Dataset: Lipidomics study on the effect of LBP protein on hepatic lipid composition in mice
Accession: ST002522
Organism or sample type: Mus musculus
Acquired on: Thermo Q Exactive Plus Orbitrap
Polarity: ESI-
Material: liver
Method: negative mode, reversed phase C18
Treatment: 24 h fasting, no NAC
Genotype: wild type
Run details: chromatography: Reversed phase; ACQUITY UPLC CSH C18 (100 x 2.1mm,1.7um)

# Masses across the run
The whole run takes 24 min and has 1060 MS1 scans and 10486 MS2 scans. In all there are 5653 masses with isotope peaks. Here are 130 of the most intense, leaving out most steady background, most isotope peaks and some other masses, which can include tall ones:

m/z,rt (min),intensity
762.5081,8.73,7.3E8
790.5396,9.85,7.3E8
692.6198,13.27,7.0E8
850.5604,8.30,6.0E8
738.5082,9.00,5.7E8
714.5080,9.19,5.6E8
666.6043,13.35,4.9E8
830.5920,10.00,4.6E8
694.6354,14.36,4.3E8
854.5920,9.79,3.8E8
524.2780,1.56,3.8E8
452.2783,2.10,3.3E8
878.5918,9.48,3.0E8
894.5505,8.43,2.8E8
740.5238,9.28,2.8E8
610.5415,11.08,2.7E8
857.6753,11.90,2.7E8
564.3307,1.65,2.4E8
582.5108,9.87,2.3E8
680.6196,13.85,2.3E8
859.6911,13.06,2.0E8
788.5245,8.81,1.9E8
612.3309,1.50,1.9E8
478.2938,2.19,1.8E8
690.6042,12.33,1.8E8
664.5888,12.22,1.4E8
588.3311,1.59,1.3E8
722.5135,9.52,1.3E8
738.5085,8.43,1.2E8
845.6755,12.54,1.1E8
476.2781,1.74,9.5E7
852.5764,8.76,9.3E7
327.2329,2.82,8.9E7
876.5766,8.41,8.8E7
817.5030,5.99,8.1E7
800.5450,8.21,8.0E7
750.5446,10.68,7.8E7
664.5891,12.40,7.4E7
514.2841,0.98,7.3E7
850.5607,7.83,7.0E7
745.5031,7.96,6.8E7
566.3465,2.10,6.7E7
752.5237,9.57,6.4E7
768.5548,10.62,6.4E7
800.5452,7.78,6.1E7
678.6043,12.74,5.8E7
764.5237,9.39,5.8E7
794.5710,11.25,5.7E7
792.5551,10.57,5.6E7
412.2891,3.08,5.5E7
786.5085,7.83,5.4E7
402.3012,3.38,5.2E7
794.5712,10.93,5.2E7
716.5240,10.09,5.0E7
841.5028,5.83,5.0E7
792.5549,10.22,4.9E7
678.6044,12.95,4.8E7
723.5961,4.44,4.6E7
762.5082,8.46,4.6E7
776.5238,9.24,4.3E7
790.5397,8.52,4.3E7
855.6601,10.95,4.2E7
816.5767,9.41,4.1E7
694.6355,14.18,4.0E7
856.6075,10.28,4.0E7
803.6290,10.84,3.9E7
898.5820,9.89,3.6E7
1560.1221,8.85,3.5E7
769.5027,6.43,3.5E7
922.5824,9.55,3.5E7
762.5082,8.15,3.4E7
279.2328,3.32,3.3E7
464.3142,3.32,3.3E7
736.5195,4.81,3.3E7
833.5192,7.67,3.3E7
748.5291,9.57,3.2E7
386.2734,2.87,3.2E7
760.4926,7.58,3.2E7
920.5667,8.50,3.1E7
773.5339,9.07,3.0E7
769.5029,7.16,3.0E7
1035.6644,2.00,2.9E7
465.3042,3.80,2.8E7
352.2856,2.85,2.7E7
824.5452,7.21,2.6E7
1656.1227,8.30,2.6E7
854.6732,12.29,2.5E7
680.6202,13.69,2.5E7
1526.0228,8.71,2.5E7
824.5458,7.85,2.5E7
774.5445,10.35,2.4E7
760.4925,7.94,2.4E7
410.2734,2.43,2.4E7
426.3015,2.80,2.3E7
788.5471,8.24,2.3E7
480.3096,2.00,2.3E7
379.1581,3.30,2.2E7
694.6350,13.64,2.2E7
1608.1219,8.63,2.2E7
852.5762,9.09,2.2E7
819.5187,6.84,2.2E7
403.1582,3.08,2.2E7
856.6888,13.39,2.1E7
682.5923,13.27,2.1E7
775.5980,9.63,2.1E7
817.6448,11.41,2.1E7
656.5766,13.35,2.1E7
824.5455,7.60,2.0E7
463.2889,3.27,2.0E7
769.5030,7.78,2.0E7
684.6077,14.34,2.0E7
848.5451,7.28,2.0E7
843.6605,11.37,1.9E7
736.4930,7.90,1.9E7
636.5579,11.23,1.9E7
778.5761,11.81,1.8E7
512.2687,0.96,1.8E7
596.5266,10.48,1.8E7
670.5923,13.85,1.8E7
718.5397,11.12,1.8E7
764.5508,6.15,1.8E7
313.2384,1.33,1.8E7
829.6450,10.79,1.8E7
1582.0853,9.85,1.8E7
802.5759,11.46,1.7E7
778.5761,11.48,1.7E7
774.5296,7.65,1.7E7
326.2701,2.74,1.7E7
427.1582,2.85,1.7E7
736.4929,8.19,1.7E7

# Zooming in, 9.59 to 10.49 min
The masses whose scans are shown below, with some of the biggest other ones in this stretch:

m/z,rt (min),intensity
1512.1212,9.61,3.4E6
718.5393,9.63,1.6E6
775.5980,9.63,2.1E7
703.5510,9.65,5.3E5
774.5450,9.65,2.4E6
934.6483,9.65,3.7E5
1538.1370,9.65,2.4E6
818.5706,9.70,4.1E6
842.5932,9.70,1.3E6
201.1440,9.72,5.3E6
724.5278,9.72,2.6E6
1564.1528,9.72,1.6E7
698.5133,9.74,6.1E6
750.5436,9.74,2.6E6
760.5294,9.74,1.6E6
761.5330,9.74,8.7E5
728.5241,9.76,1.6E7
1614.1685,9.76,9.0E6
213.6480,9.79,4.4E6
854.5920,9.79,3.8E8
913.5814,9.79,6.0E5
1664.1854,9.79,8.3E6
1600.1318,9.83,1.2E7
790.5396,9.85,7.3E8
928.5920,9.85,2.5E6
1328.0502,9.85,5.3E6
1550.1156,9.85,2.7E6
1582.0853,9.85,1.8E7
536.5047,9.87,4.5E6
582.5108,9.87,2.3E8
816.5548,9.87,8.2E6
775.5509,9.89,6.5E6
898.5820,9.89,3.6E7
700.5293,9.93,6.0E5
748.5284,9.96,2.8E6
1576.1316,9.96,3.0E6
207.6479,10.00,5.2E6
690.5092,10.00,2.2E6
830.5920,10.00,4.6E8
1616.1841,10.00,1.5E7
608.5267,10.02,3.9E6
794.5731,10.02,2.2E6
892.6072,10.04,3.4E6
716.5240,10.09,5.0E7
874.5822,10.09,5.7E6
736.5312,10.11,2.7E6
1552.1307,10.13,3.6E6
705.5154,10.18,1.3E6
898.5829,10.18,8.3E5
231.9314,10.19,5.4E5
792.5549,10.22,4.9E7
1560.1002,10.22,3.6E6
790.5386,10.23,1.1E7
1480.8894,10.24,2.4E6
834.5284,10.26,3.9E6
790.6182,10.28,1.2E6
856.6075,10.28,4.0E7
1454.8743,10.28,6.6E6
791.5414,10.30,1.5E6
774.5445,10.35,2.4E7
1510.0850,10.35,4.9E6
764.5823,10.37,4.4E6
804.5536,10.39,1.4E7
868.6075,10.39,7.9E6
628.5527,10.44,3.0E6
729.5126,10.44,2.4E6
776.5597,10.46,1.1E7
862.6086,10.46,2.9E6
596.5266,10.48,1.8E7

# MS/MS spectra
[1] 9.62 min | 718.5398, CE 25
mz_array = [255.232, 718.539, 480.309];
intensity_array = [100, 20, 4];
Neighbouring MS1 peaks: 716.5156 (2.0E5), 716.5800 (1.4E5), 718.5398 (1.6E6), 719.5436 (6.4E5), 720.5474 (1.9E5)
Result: Composition C39H77NO8P-; not identified further. Likely class: Glycerophospholipids.
Annotated peaks: 255.232 = C16H31O2-; 480.309 = C23H47NO7P-; 718.539 = precursor

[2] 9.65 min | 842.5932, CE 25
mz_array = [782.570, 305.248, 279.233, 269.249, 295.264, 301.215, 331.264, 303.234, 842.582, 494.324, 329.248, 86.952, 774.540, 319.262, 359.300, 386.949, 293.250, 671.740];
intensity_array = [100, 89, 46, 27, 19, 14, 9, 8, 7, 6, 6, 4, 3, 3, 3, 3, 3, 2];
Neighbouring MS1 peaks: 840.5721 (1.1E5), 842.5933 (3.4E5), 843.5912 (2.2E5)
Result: [M+HCOO]- of PC 37:3, C45H84NO8P (rule-based lipid annotation).
Annotated peaks: 269.249 = C17H33O2-; 279.233 = C18H31O2-; 295.264 = C19H35O2-; 305.248 = C20H33O2-; 329.248 = C22H33O2-; 331.264 = C22H35O2-; 494.324 = C24H49NO7P-; 782.570 = C44H81NO8P-; 842.582 = precursor

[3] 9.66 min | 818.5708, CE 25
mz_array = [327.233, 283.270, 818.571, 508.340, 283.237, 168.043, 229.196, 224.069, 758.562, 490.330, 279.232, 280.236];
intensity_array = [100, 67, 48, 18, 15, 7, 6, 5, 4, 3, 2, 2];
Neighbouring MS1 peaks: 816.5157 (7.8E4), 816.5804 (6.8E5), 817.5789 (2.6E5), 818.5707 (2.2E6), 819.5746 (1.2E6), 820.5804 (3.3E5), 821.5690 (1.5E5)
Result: Comes out with scan 2, and together they fit one molecule, C45H84NO8P, as [M+HCOO]- there and [M+Na-2H]- here. From this scan alone: Likely formula C47H82NO8P ([M-H]-, ion C47H81NO8P-).
Annotated peaks: 168.043 = C4H11NO4P-; 224.069 = C7H15NO5P-; 229.196 = C17H25-; 327.233 = C22H31O2-; 508.340 = C25H51NO7P-; 818.571 = precursor

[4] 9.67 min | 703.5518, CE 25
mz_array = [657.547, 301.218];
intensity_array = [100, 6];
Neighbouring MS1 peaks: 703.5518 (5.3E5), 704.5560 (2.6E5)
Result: Composition C43H75O7-; not identified further.
Annotated peaks: 657.547 = C42H73O5-

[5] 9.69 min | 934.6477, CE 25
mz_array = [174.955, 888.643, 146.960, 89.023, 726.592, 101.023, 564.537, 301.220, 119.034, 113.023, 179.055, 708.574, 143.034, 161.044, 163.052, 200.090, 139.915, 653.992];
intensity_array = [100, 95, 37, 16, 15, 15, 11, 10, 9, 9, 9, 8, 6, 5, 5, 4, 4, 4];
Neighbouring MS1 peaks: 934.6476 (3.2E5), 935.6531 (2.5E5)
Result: Composition C49H92NO15-; not identified further.

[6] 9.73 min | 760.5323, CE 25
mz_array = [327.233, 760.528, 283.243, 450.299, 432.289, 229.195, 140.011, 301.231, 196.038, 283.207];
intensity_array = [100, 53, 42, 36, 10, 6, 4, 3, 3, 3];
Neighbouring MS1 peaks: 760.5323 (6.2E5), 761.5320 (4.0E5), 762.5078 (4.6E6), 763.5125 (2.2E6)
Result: Likely formula C44H76NO7P ([M-H]-, ion C44H75NO7P-).
Annotated peaks: 140.011 = C2H7NO4P-; 229.195 = C17H25-; 283.243 = C21H31-; 327.233 = C22H31O2-; 432.289 = C22H43NO5P-; 450.299 = C22H45NO6P-; 760.528 = precursor

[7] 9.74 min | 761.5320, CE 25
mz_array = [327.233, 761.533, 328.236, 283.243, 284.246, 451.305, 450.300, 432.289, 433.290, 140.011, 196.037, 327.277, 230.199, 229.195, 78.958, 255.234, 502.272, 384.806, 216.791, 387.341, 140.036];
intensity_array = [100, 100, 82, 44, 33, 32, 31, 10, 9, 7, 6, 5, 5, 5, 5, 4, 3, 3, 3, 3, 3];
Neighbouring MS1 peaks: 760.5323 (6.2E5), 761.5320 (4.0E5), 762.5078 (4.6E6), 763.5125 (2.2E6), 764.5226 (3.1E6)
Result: Composition C44H75NO7P-; not identified further. What was isolated is the M+1 isotope of that ion.

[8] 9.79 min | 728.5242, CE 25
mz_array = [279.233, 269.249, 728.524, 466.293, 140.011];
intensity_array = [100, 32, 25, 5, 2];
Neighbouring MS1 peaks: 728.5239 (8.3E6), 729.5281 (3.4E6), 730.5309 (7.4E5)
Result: Fragments are those of a phosphatidylethanolamine. Mass fits PE 17:0_18:2, C40H76NO8P, as [M-H]-.
Annotated peaks: 269.249 = C17H33O2-; 279.233 = C18H31O2-; 466.293 = C22H45NO7P-; 728.524 = precursor

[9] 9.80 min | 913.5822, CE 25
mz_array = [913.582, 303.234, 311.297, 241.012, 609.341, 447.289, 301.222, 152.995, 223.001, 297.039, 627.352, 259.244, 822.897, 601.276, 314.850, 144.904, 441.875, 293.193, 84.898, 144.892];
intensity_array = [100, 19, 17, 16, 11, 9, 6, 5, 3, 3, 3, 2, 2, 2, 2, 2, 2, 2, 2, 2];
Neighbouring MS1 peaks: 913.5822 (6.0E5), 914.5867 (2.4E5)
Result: Lipid: PI 20:0_20:4 (C49H87O13P, [M-H]-). Double-bond positions are not determined.
Annotated peaks: 152.995 = C3H6O5P-; 223.001 = C6H8O7P-; 241.012 = C6H10O8P-; 297.039 = C16H9O6-; 303.234 = C20H31O2-; 447.289 = C30H39O3-; 601.276 = C29H46O11P-; 609.341 = C29H54O11P-; 627.352 = C29H56O12P-; 913.582 = precursor

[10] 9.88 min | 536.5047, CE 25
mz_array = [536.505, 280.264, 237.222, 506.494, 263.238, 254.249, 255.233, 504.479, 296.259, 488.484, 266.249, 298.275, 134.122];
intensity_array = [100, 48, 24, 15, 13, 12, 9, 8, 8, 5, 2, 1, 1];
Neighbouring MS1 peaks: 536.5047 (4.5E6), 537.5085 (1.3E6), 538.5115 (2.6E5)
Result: C34H67NO3, seen as [M-H]-: Cer 34:1;O2.
Annotated peaks: 237.222 = C16H29O-; 254.249 = C16H32NO-; 255.233 = C16H31O2-; 263.238 = C18H31O-; 280.264 = C18H34NO-; 296.259 = C18H34NO2-; 488.484 = C33H62NO-; 504.479 = C33H62NO2-; 506.494 = C33H64NO2-; 536.505 = precursor

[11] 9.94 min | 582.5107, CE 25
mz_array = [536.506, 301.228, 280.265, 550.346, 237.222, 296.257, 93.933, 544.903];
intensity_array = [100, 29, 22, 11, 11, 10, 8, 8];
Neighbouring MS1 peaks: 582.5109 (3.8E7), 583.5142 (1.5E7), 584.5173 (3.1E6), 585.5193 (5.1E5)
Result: Elutes with scan 10, and together they fit one molecule, C34H67NO3, as [M-H]- there and [M+HCOO]- here. The ion is then C35H68NO5-.
Annotated peaks: 237.222 = C16H29O-; 280.265 = C18H34NO-; 536.506 = C34H66NO3-

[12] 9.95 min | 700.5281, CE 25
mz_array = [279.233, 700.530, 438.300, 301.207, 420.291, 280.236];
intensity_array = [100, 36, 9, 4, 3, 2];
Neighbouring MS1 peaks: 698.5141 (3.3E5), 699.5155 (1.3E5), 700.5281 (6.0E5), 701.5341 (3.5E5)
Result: Likely formula C39H76NO7P ([M-H]-, ion C39H75NO7P-).
Annotated peaks: 279.233 = C18H31O2-; 700.530 = precursor

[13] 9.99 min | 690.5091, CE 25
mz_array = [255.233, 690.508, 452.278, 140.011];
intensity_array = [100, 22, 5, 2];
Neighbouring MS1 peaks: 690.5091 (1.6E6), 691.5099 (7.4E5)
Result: PE 16:0_16:0, C37H74NO8P, [M-H]-; phosphatidylethanolamine by its class-specific fragments. Branching and the place of the chain on the backbone are not determined.
Annotated peaks: 255.233 = C16H31O2-; 452.278 = C21H43NO7P-; 690.508 = precursor

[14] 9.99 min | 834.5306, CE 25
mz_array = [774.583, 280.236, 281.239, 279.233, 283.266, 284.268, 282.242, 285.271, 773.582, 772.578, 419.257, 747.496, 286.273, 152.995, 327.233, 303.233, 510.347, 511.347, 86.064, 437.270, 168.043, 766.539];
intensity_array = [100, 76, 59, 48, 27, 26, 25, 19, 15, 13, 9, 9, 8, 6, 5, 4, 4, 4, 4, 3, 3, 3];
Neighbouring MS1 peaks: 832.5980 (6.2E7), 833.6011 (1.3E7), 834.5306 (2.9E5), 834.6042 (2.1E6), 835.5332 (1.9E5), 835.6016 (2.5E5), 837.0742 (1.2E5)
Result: Composition C46H77NO10P-; not identified further. A better scan would help confirm this. Some main peaks are unassigned, so the spectrum may be mixed. The spectrum may be mixed.

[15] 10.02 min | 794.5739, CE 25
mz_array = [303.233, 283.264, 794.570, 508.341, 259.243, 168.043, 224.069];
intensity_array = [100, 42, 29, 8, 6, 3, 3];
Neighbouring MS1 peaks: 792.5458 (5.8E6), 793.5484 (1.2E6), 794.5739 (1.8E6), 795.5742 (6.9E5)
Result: Composition C45H81NO8P-; not identified further.
Annotated peaks: 259.243 = C19H31-; 283.264 = C18H35O2-; 303.233 = C20H31O2-; 508.341 = C25H51NO7P-; 794.570 = precursor

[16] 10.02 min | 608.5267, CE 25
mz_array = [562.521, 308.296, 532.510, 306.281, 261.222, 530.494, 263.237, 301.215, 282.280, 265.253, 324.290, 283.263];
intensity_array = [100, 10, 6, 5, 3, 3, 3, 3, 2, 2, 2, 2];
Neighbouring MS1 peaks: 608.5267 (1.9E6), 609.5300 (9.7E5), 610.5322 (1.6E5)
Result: Composition C37H70NO5-; not identified further.
Annotated peaks: 306.281 = C20H36NO-; 308.296 = C20H38NO-; 532.510 = C35H66NO2-; 562.521 = C36H68NO3-

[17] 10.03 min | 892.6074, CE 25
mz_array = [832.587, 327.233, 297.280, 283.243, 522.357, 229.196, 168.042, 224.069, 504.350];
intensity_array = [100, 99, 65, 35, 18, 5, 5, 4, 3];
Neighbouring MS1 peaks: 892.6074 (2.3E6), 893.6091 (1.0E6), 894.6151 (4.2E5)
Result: PC 19:0_22:6, C49H86NO8P, [M+HCOO]-; phosphatidylcholine by its class-specific fragments.
Annotated peaks: 168.042 = C4H11NO4P-; 224.069 = C7H15NO5P-; 229.196 = C17H25-; 283.243 = C21H31-; 297.280 = C19H37O2-; 327.233 = C22H31O2-; 522.357 = C26H53NO7P-; 832.587 = C48H83NO8P-

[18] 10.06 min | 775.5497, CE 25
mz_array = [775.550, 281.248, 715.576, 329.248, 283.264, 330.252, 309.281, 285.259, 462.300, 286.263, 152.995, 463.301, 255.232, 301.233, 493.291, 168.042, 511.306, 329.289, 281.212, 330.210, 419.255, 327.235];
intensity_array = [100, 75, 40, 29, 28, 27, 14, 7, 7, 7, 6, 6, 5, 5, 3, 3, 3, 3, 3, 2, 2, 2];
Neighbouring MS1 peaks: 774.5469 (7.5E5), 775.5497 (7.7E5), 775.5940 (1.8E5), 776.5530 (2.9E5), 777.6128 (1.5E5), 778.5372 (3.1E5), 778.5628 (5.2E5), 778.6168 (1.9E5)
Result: Tentatively the lipid PE O-40:7 (C45H78NO7P, [M-H]-). What was isolated is the M+1 isotope of that ion.

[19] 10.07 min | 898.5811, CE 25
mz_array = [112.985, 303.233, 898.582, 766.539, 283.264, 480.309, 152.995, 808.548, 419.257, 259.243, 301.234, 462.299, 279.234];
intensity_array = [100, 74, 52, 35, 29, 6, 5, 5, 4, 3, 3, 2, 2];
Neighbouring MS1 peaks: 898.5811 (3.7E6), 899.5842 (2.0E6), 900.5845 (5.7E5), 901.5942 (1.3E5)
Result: Composition C48H85NO12P-; not identified further. Likely class: Glycerophospholipids. A better scan would help confirm this.
Annotated peaks: 152.995 = C3H6O5P-; 283.264 = C18H35O2-; 303.233 = C20H31O2-; 480.309 = C23H47NO7P-; 766.539 = C43H77NO8P-; 808.548 = C45H79NO9P-; 898.582 = precursor

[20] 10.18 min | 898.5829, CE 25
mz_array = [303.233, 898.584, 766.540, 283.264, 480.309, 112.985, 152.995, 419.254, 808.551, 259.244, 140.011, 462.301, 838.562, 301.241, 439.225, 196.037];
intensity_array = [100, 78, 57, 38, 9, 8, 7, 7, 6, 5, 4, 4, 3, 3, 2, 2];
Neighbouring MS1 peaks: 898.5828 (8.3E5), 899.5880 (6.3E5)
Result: Likely formula C48H86NO12P ([M-H]-, ion C48H85NO12P-).
Annotated peaks: 140.011 = C2H7NO4P-; 152.995 = C3H6O5P-; 259.244 = C19H31-; 283.264 = C18H35O2-; 303.233 = C20H31O2-; 480.309 = C23H47NO7P-; 766.540 = C43H77NO8P-; 808.551 = C45H79NO9P-; 898.584 = precursor

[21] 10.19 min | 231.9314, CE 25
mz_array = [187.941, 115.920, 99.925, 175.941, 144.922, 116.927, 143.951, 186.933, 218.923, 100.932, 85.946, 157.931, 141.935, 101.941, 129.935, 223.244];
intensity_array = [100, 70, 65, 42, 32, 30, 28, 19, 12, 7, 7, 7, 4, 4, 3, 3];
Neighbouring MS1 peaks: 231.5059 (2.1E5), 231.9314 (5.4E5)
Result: Reads as inorganic or metal-containing ion.

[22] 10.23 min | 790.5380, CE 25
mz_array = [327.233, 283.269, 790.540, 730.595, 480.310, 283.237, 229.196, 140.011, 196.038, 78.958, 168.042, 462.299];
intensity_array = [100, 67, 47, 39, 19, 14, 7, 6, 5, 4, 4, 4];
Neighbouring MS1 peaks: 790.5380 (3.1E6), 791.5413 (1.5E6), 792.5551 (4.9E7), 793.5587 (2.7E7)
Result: Likely formula C45H78NO8P ([M-H]-, ion C45H77NO8P-).

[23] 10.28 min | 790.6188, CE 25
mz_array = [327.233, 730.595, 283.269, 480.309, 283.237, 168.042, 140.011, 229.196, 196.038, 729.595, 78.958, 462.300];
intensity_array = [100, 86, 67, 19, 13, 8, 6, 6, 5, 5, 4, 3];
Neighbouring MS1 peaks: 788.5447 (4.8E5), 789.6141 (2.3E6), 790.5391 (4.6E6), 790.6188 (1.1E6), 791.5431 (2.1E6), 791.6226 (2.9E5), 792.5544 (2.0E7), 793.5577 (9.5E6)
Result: Ion formula probably C43H86N2O8P-. What was isolated is the M+1 isotope of that ion. The spectrum may be mixed.

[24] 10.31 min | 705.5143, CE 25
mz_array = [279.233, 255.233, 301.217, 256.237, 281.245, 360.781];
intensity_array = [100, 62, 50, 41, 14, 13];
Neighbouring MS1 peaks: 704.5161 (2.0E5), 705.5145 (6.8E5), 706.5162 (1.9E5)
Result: No formula scored well. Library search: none.

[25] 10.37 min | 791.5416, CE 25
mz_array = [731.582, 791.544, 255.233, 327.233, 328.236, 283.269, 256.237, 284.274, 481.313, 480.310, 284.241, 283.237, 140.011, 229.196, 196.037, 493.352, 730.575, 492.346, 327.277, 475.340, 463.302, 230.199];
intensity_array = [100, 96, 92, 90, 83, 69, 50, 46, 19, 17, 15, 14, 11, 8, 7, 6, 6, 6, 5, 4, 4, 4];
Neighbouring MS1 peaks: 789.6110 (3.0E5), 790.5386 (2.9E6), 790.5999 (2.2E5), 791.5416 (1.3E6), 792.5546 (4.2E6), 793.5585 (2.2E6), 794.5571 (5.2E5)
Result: Composition C45H77NO8P-; not identified further. What was isolated is the M+1 isotope of that ion.

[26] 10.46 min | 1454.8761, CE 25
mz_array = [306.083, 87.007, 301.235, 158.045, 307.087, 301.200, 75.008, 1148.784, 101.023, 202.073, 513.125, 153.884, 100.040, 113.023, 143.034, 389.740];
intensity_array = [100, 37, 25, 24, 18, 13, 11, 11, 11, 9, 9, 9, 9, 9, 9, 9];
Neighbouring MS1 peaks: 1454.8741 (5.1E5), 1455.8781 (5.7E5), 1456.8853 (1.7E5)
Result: Tentatively CCCCCCCCCCCCCC=CC(O)C(COC1OC(CO)C(OC2OC(CO)C(OC3OC(CO)C(O)C(O)C3NC(C)=O)C(OC3(C(=O)O)CC(O)C(NC(=O)CO)C(C(O)C(O)CO)O3)C2O)C(O)C1O)NC(=O)CCCCCCCCCCCCCCCCCCCCC or a related isomer (C71H129N3O27, [M-H]-). A better scan would help confirm this.
Possible structures for C71H129N3O27 [M-H]- (probability): CCCCCCCCCCCCCC=CC(O)C(COC1OC(CO)C(OC2OC(CO)C(OC3OC(CO)C(O)C(O)C3NC(C)=O)C(OC3(C(=O)O)CC(O)C(NC(=O)CO)C(C(O)C(O)CO)O3)C2O)C(O)C1O)NC(=O)CCCCCCCCCCCCCCCCCCCCC: 12%; something else: 88%
Annotated peaks: 100.040 = C4H6NO2-; 143.034 = C6H7O4-; 158.045 = C6H8NO4-; 306.083 = C11H16NO9-; 1148.784 = C64H110NO16-

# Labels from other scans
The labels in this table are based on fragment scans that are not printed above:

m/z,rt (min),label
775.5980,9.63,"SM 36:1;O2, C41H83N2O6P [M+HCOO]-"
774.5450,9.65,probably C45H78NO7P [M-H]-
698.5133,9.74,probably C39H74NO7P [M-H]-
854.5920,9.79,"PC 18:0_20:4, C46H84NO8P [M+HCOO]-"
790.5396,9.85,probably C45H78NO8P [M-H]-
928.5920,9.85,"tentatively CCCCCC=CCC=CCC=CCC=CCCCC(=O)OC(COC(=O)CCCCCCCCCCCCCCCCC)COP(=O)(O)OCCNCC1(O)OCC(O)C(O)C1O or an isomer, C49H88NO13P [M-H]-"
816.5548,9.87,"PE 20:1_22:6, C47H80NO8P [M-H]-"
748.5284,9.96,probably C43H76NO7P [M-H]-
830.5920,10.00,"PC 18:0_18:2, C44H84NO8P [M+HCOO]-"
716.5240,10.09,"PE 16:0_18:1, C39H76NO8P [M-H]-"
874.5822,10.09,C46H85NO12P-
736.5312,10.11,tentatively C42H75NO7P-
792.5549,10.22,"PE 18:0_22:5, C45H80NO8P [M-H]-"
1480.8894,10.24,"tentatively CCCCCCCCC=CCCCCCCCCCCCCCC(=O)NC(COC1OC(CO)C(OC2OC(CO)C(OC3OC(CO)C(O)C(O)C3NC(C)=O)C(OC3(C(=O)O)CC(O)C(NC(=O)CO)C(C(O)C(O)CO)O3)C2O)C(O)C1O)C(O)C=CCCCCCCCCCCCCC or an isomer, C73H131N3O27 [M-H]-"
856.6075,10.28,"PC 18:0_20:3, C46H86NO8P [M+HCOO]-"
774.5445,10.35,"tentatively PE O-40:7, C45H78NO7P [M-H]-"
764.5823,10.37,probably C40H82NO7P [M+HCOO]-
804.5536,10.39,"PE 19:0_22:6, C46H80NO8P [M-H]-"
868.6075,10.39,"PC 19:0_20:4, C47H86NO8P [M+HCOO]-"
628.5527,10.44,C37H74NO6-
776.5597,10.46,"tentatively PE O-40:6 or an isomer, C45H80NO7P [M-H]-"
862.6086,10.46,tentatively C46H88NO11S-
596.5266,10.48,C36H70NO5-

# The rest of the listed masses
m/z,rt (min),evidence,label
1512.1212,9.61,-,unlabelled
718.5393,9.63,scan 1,C39H77NO8P-
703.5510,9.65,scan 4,C43H75O7-
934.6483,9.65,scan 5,probably C49H92NO15-
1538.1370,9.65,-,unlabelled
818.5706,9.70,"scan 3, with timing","probably C47H82NO8P [M-H]-, though it may just be [M+Na-2H]- of the molecule that gives 842.5932 (PC 37:3)"
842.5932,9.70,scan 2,"PC 37:3, C45H84NO8P [M+HCOO]-"
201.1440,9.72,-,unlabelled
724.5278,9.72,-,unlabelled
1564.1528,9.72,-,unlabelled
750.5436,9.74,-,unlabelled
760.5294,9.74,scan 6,probably C44H76NO7P [M-H]-
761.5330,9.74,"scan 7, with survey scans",probably an isotope peak of 760.5294
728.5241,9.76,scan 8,"PE 17:0_18:2, C40H76NO8P [M-H]-"
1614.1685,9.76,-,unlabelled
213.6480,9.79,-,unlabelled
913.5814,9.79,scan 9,"PI 20:0_20:4, C49H87O13P [M-H]-"
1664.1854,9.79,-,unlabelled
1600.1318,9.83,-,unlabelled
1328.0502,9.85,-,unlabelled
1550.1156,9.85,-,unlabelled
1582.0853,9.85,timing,probably [2M-H]- of the molecule that gives 790.5396 (C45H78NO8P)
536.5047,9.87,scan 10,"putatively Cer 34:1;O2, C34H67NO3 [M-H]-"
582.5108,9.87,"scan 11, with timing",probably [M+HCOO]- of the molecule that gives 536.5047 (putatively Cer 34:1;O2)
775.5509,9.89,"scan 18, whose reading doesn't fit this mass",unlabelled
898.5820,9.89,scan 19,probably C48H85NO12P-
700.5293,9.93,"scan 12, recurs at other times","probably C39H76NO7P [M-H]- (perhaps background, or a peak's tail)"
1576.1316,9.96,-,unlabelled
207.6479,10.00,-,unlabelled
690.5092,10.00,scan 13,"PE 16:0_16:0, C37H74NO8P [M-H]-"
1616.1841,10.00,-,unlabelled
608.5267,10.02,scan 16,C37H70NO5-
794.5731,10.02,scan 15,C45H81NO8P-
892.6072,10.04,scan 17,"PC 19:0_22:6, C49H86NO8P [M+HCOO]-"
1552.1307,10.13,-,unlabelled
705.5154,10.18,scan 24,unlabelled
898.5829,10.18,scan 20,probably C48H86NO12P [M-H]-
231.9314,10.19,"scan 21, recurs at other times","probably an inorganic or metal-containing ion (perhaps background, or a peak's tail)"
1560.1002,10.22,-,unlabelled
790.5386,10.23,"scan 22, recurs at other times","probably C45H78NO8P [M-H]- (perhaps background, or a peak's tail)"
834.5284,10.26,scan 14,probably C46H77NO10P- (the spectrum may be mixed)
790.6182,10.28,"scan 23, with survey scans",probably an isotope peak of 789.6144
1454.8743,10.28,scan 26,"tentatively CCCCCCCCCCCCCC=CC(O)C(COC1OC(CO)C(OC2OC(CO)C(OC3OC(CO)C(O)C(O)C3NC(C)=O)C(OC3(C(=O)O)CC(O)C(NC(=O)CO)C(C(O)C(O)CO)O3)C2O)C(O)C1O)NC(=O)CCCCCCCCCCCCCCCCCCCCC or an isomer, C71H129N3O27 [M-H]-"
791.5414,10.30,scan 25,perhaps an isotope peak of C45H77NO8P-
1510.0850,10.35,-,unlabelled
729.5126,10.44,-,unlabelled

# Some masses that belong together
- At 9.85 min, 2 masses probably come from one molecule, C45H78NO8P: 790.5396 [M-H]- and 1582.0853 [2M-H]-.
- At 9.87 min, 2 masses probably come from one molecule, putatively Cer 34:1;O2 (C34H67NO3): 536.5047 [M-H]- and 582.5108 [M+HCOO]-.